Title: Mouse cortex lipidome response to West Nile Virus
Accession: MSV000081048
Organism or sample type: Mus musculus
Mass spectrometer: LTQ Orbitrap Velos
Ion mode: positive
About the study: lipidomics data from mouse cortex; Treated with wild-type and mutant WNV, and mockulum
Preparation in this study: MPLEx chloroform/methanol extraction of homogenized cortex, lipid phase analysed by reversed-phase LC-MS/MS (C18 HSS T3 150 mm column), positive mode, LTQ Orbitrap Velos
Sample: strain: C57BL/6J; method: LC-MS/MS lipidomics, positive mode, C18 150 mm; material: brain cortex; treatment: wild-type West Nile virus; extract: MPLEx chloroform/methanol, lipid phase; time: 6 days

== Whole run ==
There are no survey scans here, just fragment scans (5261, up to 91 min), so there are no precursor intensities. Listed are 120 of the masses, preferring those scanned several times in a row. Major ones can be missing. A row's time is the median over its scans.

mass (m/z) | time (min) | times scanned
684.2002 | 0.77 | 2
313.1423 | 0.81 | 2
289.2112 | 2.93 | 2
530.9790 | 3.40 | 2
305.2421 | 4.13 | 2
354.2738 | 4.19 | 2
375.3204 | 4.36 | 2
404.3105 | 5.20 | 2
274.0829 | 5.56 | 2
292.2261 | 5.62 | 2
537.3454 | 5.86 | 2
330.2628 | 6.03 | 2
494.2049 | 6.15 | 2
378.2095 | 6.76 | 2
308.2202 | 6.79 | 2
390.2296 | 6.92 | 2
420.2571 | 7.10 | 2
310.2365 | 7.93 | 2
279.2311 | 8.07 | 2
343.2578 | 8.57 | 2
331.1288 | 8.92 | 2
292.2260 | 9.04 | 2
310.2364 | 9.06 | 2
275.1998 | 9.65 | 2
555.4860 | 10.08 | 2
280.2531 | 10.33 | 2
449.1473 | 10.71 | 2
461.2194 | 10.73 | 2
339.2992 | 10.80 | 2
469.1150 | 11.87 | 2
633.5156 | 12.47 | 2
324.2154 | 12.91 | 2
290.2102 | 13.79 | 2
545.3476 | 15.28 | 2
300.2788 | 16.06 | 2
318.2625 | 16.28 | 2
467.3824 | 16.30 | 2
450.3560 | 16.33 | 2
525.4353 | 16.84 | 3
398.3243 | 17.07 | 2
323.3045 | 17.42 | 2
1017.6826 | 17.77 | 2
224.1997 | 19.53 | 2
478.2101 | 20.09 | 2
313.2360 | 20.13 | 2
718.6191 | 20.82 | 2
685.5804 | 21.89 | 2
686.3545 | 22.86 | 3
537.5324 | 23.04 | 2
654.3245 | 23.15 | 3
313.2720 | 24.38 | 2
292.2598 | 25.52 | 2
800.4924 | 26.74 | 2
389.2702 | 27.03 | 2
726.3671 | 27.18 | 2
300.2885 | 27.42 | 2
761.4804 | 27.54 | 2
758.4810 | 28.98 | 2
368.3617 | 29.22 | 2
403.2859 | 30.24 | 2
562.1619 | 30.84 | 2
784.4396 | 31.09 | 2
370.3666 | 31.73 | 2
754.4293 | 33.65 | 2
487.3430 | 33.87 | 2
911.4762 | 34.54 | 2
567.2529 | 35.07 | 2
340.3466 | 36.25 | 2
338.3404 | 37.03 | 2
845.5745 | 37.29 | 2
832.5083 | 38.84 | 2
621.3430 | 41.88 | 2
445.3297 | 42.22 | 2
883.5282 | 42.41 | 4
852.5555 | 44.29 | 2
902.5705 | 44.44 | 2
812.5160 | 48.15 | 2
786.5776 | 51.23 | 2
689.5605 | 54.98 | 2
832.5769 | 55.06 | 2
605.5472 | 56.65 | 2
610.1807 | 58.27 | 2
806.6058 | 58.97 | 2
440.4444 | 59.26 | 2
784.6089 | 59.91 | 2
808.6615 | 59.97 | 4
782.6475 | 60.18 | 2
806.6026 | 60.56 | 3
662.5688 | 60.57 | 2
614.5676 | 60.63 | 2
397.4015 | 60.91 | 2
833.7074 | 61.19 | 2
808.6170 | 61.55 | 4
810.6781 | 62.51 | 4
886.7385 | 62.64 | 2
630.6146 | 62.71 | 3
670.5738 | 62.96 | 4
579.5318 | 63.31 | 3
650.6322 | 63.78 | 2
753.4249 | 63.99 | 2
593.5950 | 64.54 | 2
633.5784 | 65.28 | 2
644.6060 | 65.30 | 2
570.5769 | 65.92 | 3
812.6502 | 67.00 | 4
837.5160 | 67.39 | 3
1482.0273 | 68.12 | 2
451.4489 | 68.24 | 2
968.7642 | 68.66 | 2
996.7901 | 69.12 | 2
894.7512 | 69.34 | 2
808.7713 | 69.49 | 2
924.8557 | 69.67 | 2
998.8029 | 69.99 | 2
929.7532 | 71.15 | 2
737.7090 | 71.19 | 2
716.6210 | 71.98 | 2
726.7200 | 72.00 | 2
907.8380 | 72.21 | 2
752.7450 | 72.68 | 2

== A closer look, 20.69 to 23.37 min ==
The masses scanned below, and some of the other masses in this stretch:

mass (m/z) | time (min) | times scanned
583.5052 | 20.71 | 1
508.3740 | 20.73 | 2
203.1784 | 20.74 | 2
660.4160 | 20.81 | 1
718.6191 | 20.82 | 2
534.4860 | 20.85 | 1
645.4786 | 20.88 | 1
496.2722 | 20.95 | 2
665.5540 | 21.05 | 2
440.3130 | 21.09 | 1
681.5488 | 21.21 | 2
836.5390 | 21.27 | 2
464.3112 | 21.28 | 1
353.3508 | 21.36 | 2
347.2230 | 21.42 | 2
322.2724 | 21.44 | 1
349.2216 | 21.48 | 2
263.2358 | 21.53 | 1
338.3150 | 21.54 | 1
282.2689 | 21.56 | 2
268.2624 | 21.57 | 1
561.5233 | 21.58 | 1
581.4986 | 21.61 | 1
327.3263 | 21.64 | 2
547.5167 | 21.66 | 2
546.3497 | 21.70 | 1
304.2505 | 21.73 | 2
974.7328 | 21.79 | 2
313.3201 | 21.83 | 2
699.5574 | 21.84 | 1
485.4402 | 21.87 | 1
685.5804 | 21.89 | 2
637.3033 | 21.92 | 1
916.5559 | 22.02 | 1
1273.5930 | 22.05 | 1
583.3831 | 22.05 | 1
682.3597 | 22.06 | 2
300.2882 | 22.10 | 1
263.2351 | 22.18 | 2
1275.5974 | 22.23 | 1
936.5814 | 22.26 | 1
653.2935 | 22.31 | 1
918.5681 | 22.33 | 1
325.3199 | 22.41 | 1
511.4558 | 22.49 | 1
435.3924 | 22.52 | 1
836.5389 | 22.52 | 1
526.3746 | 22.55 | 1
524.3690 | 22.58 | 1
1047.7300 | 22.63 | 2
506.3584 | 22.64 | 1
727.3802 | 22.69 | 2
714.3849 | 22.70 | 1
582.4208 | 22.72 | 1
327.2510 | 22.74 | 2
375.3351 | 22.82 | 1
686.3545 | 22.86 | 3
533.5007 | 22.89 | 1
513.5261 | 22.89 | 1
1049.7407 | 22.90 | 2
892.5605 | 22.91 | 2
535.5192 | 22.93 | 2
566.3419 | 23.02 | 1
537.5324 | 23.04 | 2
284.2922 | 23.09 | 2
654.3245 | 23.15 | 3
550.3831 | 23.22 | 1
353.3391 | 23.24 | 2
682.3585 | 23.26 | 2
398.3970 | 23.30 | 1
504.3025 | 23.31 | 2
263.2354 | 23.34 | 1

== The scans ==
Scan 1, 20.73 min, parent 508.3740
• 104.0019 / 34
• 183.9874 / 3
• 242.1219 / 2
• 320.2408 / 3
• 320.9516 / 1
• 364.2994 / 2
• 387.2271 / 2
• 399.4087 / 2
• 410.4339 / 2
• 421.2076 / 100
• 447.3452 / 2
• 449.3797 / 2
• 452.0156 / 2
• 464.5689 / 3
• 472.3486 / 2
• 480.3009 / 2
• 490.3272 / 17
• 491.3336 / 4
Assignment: Best ion formula, uncertain: C26H55NO6P+. Much of the strong signal is not assigned to this ion.

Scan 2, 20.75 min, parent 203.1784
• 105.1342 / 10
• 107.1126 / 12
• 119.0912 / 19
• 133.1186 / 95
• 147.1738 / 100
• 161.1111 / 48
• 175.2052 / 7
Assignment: Composition C15H23+; not identified further. This scan alone may not settle the call. Much of the strong signal is not assigned to this ion.

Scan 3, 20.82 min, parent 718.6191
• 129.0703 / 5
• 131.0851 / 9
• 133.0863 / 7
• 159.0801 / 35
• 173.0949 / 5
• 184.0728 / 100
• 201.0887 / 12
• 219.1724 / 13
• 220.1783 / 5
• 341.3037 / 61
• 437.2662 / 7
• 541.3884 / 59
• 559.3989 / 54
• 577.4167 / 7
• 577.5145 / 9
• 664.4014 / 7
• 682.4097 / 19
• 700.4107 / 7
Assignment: Fragments with one fitting formula: 133.0863 C6H13O3+, 131.0851 C10H11+, 129.0703 C10H9+.

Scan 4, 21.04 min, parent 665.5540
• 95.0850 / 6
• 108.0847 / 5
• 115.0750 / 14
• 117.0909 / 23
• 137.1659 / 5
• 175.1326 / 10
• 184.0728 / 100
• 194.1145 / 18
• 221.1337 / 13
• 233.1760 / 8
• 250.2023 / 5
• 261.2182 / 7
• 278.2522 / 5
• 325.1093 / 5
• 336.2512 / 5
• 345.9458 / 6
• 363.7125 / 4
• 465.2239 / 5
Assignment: Fragments with one fitting formula: 117.0909 C6H13O2+, 95.0850 C7H11+.

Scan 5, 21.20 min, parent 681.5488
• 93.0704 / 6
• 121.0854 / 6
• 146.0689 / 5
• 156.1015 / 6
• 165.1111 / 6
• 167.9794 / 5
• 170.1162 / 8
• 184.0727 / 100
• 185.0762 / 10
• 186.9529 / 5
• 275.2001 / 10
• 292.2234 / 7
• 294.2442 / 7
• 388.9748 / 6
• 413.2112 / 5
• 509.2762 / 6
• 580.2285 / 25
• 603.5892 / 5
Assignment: Fragments with one fitting formula: 121.0854 C5H13O3+, 93.0704 C7H9+.

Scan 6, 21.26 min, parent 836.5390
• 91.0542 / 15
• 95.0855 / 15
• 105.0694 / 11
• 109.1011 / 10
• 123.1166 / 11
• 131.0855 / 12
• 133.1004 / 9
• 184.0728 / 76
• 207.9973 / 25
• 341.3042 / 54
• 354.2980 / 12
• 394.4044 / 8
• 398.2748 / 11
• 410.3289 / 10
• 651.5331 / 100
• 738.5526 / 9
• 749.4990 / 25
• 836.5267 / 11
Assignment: Fragments are those of a phosphatidylserine. Mass fits PS 40:6, C46H78NO10P, as [M+H]+.
Peak formulas, by exact mass:
  394.4044: C26H52NO+
  354.2980: C21H40NO3+
  341.3042: C21H41O3+
  133.1004: C10H13+
  131.0855: C10H11+
  123.1166: C9H15+
  109.1011: C8H13+
  105.0694: C8H9+
  95.0855: C7H11+
  91.0542: C7H7+

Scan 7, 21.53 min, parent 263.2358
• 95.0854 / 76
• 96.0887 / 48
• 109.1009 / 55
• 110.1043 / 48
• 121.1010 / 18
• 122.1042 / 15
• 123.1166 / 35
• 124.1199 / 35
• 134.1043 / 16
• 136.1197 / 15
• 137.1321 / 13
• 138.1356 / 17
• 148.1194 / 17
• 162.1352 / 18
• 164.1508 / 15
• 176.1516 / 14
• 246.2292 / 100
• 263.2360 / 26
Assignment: Composition C18H31O+; not identified further. Much of the strong signal is not assigned to this ion.

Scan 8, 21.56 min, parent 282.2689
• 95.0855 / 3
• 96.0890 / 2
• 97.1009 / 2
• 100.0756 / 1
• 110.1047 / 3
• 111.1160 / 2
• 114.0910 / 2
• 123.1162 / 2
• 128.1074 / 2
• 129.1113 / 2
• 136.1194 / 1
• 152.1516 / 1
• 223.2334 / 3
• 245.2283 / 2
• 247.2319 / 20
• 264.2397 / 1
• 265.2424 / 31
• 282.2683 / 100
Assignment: Losses from the precursor: NH3 to 265.2424, H2O + NH3 to 247.2319.

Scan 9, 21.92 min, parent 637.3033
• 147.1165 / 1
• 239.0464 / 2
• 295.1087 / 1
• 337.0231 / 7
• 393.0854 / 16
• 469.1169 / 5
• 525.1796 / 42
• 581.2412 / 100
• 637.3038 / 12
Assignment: Losses from the precursor: C4H8 to 581.2412. Formula candidates: C29H49O15+, score 0.86. If right, neutral C29H48O15, [M+H]+. Assuming C29H49O15+: peaks explained: 581.2412 C25H41O15+, 525.1796 C21H33O15+, 469.1169 C17H25O15+, 393.0854 C11H21O15+.

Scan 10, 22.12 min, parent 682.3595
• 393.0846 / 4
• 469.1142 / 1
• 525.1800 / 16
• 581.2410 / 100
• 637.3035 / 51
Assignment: Losses from the precursor: C2H7N to 637.3035. Formula candidates: C35H56NO10S+, score 0.58. Assuming C35H56NO10S+: fragment formulas: 637.3035 C33H49O10S+, 581.2410 C29H41O10S+, 525.1800 C25H33O10S+, 393.0846 C15H21O10S+.

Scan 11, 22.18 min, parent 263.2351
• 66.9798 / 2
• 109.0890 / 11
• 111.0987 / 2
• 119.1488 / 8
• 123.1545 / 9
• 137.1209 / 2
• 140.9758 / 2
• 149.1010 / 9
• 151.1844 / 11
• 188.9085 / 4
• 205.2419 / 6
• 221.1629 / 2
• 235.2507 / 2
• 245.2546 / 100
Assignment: Composition C18H31O+; not identified further. This scan alone may not settle the call. Much of the strong signal is not assigned to this ion.

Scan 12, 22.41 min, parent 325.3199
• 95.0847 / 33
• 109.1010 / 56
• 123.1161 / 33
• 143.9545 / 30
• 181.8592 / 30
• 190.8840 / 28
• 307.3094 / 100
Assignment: Composition C20H41N2O+; not identified further.
Peak formulas, by exact mass:
  307.3094: C20H39N2+ (H2O lost)
  123.1161: C9H15+
  109.1010: C8H13+
  95.0847: C7H11+

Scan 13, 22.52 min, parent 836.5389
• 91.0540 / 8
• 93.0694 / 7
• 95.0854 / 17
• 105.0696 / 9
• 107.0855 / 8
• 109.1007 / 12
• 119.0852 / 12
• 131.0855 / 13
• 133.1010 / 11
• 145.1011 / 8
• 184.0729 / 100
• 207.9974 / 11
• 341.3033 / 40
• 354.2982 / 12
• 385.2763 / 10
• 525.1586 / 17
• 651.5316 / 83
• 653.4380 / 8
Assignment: Fragments are those of a phosphatidylserine. Mass fits PS 40:6, C46H78NO10P, as [M+H]+.
Peak formulas, by exact mass:
  354.2982: C21H40NO3+
  341.3033: C21H41O3+
  145.1011: C11H13+
  133.1010: C10H13+
  131.0855: C10H11+
  119.0852: C9H11+
  109.1007: C8H13+
  107.0855: C8H11+
  105.0696: C8H9+
  95.0854: C7H11+
  93.0694: C7H9+
  91.0540: C7H7+

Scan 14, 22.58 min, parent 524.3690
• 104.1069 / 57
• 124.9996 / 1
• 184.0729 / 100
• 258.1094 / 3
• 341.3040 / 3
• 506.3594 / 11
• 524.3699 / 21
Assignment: Lipid: LPC 18:0 (C26H54NO7P, [M+H]+). Branching and the place of the chain on the backbone are not determined.
Peak formulas, by exact mass:
  524.3699: C26H55NO7P+ (precursor)
  506.3594: C26H53NO6P+ (H2O lost)
  184.0729: C5H15NO4P+
  104.1069: C5H14NO+

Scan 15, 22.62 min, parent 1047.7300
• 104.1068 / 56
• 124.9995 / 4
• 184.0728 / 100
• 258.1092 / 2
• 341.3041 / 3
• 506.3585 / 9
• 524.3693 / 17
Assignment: Comes out with scan 14, and together they fit one molecule, C26H54NO7P, as [M+H]+ there and [2M+H]+ here. That would make the ion C52H109N2O14P2+.
Peak formulas, by exact mass:
  506.3585: C26H53NO6P+
  184.0728: C5H15NO4P+
  124.9995: C2H6O4P+
  104.1068: C5H14NO+

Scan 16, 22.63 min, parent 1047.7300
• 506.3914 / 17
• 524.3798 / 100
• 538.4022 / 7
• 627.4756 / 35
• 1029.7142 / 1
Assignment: Comes out with scan 14, and together they fit one molecule, C26H54NO7P, as [M+H]+ there and [2M+H]+ here. The ion is then C52H109N2O14P2+.

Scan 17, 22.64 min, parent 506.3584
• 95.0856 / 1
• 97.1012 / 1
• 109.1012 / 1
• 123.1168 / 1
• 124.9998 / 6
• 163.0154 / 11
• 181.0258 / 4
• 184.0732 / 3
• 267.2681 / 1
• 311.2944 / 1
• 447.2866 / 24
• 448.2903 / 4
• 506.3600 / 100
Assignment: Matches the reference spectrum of LPC O-18:2: C26H52NO6P, ion [M+H]+. Belongs to ether lysophosphatidylcholine.
Peak formulas, by exact mass:
  506.3600: C26H53NO6P+ (precursor)
  447.2866: C23H44O6P+ (C3H9N lost)
  184.0732: C5H15NO4P+
  181.0258: C5H10O5P+
  163.0154: C5H8O4P+
  124.9998: C2H6O4P+

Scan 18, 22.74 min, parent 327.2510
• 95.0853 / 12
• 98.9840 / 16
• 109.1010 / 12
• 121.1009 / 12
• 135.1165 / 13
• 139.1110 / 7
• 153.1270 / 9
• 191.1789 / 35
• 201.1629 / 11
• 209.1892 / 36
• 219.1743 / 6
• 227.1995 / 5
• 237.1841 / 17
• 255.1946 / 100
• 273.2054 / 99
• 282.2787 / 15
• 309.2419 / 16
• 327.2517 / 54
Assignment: Likely formula C19H34O4 ([M+H]+, ion C19H35O4+).
Possible structures for C19H34O4 [M+H]+ (probability):
  1,6-dioxacyclohenicosane-7,21-dione, O=C1CCCCCCCCCCCCCC(=O)OCCCCO1 (0.48)
  something else (0.52)
Peak formulas, by exact mass:
  327.2517: C19H35O4+ (precursor)
  309.2419: C19H33O3+ (H2O lost)
  273.2054: C15H29O4+ (C4H6 lost)
  255.1946: C15H27O3+ (C4H8O lost)
  237.1841: C15H25O2+ (C4H10O2 lost)
  227.1995: C14H27O2+
  209.1892: C14H25O+
  191.1789: C14H23+
  153.1270: C10H17O+
  139.1110: C9H15O+
  135.1165: C10H15+
  121.1009: C9H13+
  109.1010: C8H13+
  95.0853: C7H11+

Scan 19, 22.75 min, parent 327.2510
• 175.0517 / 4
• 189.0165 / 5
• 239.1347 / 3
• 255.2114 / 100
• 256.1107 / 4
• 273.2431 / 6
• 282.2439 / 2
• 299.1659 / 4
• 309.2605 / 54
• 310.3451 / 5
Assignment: Likely formula C19H34O4 ([M+H]+, ion C19H35O4+). This scan alone may not settle the call.
Possible structures for C19H34O4 [M+H]+ (probability):
  1,6-dioxacyclohenicosane-7,21-dione, O=C1CCCCCCCCCCCCCC(=O)OCCCCO1 (0.39)
  something else (0.61)
Peak formulas, by exact mass:
  273.2431: C16H33O3+ (C3H2O lost)
  255.2114: C19H27+

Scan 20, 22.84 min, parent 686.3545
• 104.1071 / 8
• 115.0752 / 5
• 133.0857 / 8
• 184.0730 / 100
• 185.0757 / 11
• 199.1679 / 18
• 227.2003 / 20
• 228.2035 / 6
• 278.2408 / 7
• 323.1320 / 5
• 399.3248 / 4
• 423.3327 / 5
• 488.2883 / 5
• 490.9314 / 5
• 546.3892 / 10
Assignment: Fragments with one fitting formula: 133.0857 C6H13O3+, 115.0752 C6H11O2+, 104.1071 C5H14NO+.

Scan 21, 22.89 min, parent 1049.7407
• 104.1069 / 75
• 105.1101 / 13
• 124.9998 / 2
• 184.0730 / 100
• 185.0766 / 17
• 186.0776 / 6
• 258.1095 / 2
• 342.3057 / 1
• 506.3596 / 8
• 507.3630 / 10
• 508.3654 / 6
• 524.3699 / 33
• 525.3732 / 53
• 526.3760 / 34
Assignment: Best ion formula, uncertain: C52H109N2O14P2+. The selected precursor is its M+2 isotope peak.

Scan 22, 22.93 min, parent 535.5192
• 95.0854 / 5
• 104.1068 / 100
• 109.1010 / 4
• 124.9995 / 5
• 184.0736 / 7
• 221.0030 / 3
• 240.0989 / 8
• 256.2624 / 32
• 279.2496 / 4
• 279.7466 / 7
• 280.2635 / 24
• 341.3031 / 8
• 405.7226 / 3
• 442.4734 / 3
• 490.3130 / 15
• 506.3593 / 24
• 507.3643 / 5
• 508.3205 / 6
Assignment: Composition C34H67N2O2+; not identified further.
Possible structures for C34H66N2O2 [M+H]+ (probability):
  N-[(E)-2-(hexadecanoylamino)ethenyl]hexadecanamide, CCCCCCCCCCCCCCCC(=O)NC=CNC(=O)CCCCCCCCCCCCCCC (0.14)
  C=C(NC(=O)CCCCCCCCCCCCCCC)NC(=O)CCCCCCCCCCCCCCC (in silico) (0.04)
  something else (0.82)
Peak formulas, by exact mass:
  280.2635: C18H34NO+
  256.2624: C16H34NO+
  104.1068: C5H14NO+
  95.0854: C7H11+

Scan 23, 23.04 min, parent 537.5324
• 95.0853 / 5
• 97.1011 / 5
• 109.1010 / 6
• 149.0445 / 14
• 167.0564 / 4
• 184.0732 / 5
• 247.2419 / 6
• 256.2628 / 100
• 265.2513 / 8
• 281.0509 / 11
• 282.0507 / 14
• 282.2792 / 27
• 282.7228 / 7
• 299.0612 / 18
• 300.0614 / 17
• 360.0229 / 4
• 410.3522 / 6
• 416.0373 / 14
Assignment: Fragments with one fitting formula: 109.1010 C8H13+. Formula candidates: C34H69N2O2+, score 0.09.

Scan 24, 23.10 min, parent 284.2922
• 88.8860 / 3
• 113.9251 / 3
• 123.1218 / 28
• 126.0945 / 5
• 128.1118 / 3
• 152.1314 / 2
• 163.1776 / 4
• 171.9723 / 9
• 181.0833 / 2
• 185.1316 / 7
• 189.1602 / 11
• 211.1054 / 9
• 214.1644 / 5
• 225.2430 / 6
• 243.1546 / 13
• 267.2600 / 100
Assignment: Best ion formula, uncertain: C18H38NO+. This scan alone may not settle the call. Much of the strong signal is not assigned to this ion.

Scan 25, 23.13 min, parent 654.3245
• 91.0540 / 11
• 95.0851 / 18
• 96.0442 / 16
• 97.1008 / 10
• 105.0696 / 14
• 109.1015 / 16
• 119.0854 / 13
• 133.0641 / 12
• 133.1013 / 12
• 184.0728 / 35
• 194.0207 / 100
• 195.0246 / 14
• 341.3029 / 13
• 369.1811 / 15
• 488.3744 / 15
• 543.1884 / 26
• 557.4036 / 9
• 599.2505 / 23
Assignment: Fragments with one fitting formula: 133.1013 C10H13+, 119.0854 C9H11+, 109.1015 C8H13+, 105.0696 C8H9+, 97.1008 C7H13+, 96.0442 C5H6NO+, 95.0851 C7H11+, 91.0540 C7H7+. Formula candidates: C31H53NNaO10S+, score 0.13.

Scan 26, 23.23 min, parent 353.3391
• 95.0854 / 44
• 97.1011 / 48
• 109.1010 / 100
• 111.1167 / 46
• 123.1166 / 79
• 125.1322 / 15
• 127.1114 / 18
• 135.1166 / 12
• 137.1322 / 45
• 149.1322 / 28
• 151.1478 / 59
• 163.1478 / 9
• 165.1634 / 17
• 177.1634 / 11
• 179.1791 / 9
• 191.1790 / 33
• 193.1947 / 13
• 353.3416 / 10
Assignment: Likely formula C23H44O2 ([M+H]+, ion C23H45O2+).
Peak formulas, by exact mass:
  353.3416: C23H45O2+ (precursor)
  193.1947: C14H25+
  191.1790: C14H23+
  179.1791: C13H23+
  177.1634: C13H21+
  165.1634: C12H21+
  163.1478: C12H19+
  151.1478: C11H19+
  149.1322: C11H17+
  137.1322: C10H17+
  135.1166: C10H15+
  127.1114: C8H15O+
  125.1322: C9H17+
  123.1166: C9H15+
  111.1167: C8H15+
  109.1010: C8H13+
  97.1011: C7H13+
  95.0854: C7H11+

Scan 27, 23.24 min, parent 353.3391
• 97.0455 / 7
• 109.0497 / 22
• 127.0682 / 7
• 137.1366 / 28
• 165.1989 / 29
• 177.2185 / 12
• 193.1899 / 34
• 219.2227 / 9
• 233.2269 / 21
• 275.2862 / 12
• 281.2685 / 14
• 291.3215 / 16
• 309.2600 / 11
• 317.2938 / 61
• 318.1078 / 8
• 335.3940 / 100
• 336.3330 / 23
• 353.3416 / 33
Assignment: Composition C23H45O2+; not identified further. This scan alone may not settle the call. Much of the strong signal is not assigned to this ion.

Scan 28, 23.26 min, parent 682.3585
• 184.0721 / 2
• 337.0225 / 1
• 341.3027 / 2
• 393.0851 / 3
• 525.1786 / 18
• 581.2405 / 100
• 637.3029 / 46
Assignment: Losses from the precursor: C2H7N to 637.3029. Formula candidates: C31H56NO15+, score 0.28; C35H56NO10S+, score 0.10.

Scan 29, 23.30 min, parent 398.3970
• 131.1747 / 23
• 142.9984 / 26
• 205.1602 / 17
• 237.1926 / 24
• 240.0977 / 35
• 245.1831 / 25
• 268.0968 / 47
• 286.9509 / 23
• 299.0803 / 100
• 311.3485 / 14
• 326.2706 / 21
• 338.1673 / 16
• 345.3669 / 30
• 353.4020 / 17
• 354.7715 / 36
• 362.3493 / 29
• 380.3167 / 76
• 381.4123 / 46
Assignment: Best ion formula, uncertain: C25H52NO2+. Much of the strong signal is not assigned to this ion.

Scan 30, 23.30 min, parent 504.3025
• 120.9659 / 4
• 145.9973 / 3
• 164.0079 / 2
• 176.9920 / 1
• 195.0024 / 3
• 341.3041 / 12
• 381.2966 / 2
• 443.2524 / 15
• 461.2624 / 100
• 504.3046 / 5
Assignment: LPE 18:0, C23H48NO7P, [M+Na]+ (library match).
Peak formulas, by exact mass:
  504.3046: C23H48NNaO7P+ (precursor)
  461.2624: C21H43NaO7P+ (C2H5N lost)
  443.2524: C21H41NaO6P+ (C2H7NO lost)
  381.2966: C21H42NaO4+
  341.3041: C21H41O3+
  195.0024: C3H9NaO6P+
  176.9920: C3H7NaO5P+
  164.0079: C2H8NNaO4P+
  145.9973: C2H6NNaO3P+

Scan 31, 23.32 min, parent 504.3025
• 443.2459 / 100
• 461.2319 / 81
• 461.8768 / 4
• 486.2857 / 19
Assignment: Best ion formula, uncertain: C23H48NNaO7P+. This scan alone may not settle the call. Much of the strong signal is not assigned to this ion.

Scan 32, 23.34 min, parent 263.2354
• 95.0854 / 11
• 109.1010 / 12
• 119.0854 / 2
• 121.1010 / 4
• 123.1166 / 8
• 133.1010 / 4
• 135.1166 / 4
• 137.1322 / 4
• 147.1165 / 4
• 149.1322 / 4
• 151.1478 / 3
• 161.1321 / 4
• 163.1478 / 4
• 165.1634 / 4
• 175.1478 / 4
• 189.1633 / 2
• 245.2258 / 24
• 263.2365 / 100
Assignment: Composition C18H31O+; not identified further.
Peak formulas, by exact mass:
  263.2365: C18H31O+ (precursor)
  245.2258: C18H29+ (H2O lost)
  189.1633: C14H21+ (C4H10O lost)
  175.1478: C13H19+ (C5H12O lost)
  165.1634: C12H21+ (C6H10O lost)
  163.1478: C12H19+
  161.1321: C12H17+
  151.1478: C11H19+
  149.1322: C11H17+
  147.1165: C11H15+
  137.1322: C10H17+
  135.1166: C10H15+
  133.1010: C10H13+
  123.1166: C9H15+
  121.1010: C9H13+
  119.0854: C9H11+
  109.1010: C8H13+
  95.0854: C7H11+

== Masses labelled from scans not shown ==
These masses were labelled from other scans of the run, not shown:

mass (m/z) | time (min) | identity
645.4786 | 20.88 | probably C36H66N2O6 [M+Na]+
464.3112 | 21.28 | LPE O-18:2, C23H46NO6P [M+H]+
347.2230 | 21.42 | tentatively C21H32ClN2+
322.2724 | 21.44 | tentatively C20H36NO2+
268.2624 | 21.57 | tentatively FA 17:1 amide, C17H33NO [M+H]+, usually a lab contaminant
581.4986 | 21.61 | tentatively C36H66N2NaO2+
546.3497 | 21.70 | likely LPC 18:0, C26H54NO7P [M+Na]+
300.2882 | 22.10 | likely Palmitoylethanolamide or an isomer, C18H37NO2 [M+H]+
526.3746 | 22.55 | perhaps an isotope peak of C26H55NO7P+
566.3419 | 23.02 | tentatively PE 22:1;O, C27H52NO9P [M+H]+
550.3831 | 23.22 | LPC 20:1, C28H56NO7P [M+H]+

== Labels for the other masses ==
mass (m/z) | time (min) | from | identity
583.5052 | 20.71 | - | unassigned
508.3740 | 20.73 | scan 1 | tentatively C26H55NO6P+ (the spectrum may be mixed)
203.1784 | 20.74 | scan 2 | probably C15H23+ (the spectrum may be mixed)
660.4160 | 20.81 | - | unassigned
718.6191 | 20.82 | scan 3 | unassigned
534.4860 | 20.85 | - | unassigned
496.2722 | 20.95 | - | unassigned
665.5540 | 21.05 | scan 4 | unassigned
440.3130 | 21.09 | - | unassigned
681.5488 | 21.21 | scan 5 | unassigned
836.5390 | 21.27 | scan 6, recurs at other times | PS 40:6, C46H78NO10P [M+H]+ (perhaps background, or a peak's tail)
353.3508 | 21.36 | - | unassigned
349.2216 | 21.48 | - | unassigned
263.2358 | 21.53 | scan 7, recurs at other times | probably C18H31O+ (the spectrum may be mixed) (perhaps background, or a peak's tail)
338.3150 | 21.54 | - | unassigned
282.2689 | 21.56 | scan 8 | unassigned
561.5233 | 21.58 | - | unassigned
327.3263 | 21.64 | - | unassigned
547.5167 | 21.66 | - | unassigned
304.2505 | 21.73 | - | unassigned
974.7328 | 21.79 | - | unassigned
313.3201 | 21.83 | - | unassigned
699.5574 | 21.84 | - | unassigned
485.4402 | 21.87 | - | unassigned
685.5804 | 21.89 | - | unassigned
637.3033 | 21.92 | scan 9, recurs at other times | unassigned (perhaps background, or a peak's tail)
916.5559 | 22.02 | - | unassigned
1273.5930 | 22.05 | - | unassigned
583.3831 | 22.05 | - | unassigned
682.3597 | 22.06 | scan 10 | unassigned
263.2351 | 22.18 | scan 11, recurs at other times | probably C18H31O+ (the spectrum may be mixed) (perhaps background, or a peak's tail)
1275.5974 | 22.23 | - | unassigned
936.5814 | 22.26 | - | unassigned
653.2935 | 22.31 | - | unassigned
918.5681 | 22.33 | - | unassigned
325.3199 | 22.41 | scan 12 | C20H41N2O+
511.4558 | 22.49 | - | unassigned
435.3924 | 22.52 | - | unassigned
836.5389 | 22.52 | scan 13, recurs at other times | PS 40:6, C46H78NO10P [M+H]+ (perhaps background, or a peak's tail)
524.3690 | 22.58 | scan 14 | LPC 18:0, C26H54NO7P [M+H]+
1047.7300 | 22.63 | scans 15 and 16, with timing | probably [2M+H]+ of the molecule that gives 524.3690 (LPC 18:0)
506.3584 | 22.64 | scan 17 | putatively LPC O-18:2, C26H52NO6P [M+H]+
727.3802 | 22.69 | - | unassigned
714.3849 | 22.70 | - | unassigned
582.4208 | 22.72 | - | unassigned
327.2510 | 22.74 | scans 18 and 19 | probably C19H34O4 [M+H]+
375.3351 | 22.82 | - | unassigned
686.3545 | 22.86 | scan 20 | unassigned
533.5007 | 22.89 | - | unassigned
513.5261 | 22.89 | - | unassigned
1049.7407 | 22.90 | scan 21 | perhaps an isotope peak of C52H109N2O14P2+
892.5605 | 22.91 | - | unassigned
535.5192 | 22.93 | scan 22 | C34H67N2O2+
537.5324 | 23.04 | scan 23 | unassigned
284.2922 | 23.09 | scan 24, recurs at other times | tentatively C18H38NO+ (the spectrum may be mixed) (perhaps background, or a peak's tail)
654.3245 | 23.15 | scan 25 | unassigned
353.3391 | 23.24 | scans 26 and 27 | probably C23H44O2 [M+H]+
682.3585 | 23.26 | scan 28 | unassigned
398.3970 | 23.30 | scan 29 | tentatively C25H52NO2+ (the spectrum may be mixed)
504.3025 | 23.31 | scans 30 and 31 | putatively LPE 18:0, C23H48NO7P [M+Na]+
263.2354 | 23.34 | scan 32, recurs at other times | C18H31O+ (perhaps background, or a peak's tail)

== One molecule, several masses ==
- At 22.58 min, 2 masses probably come from one molecule, LPC 18:0 (C26H54NO7P): 524.3690 [M+H]+ and 1047.7300 [2M+H]+.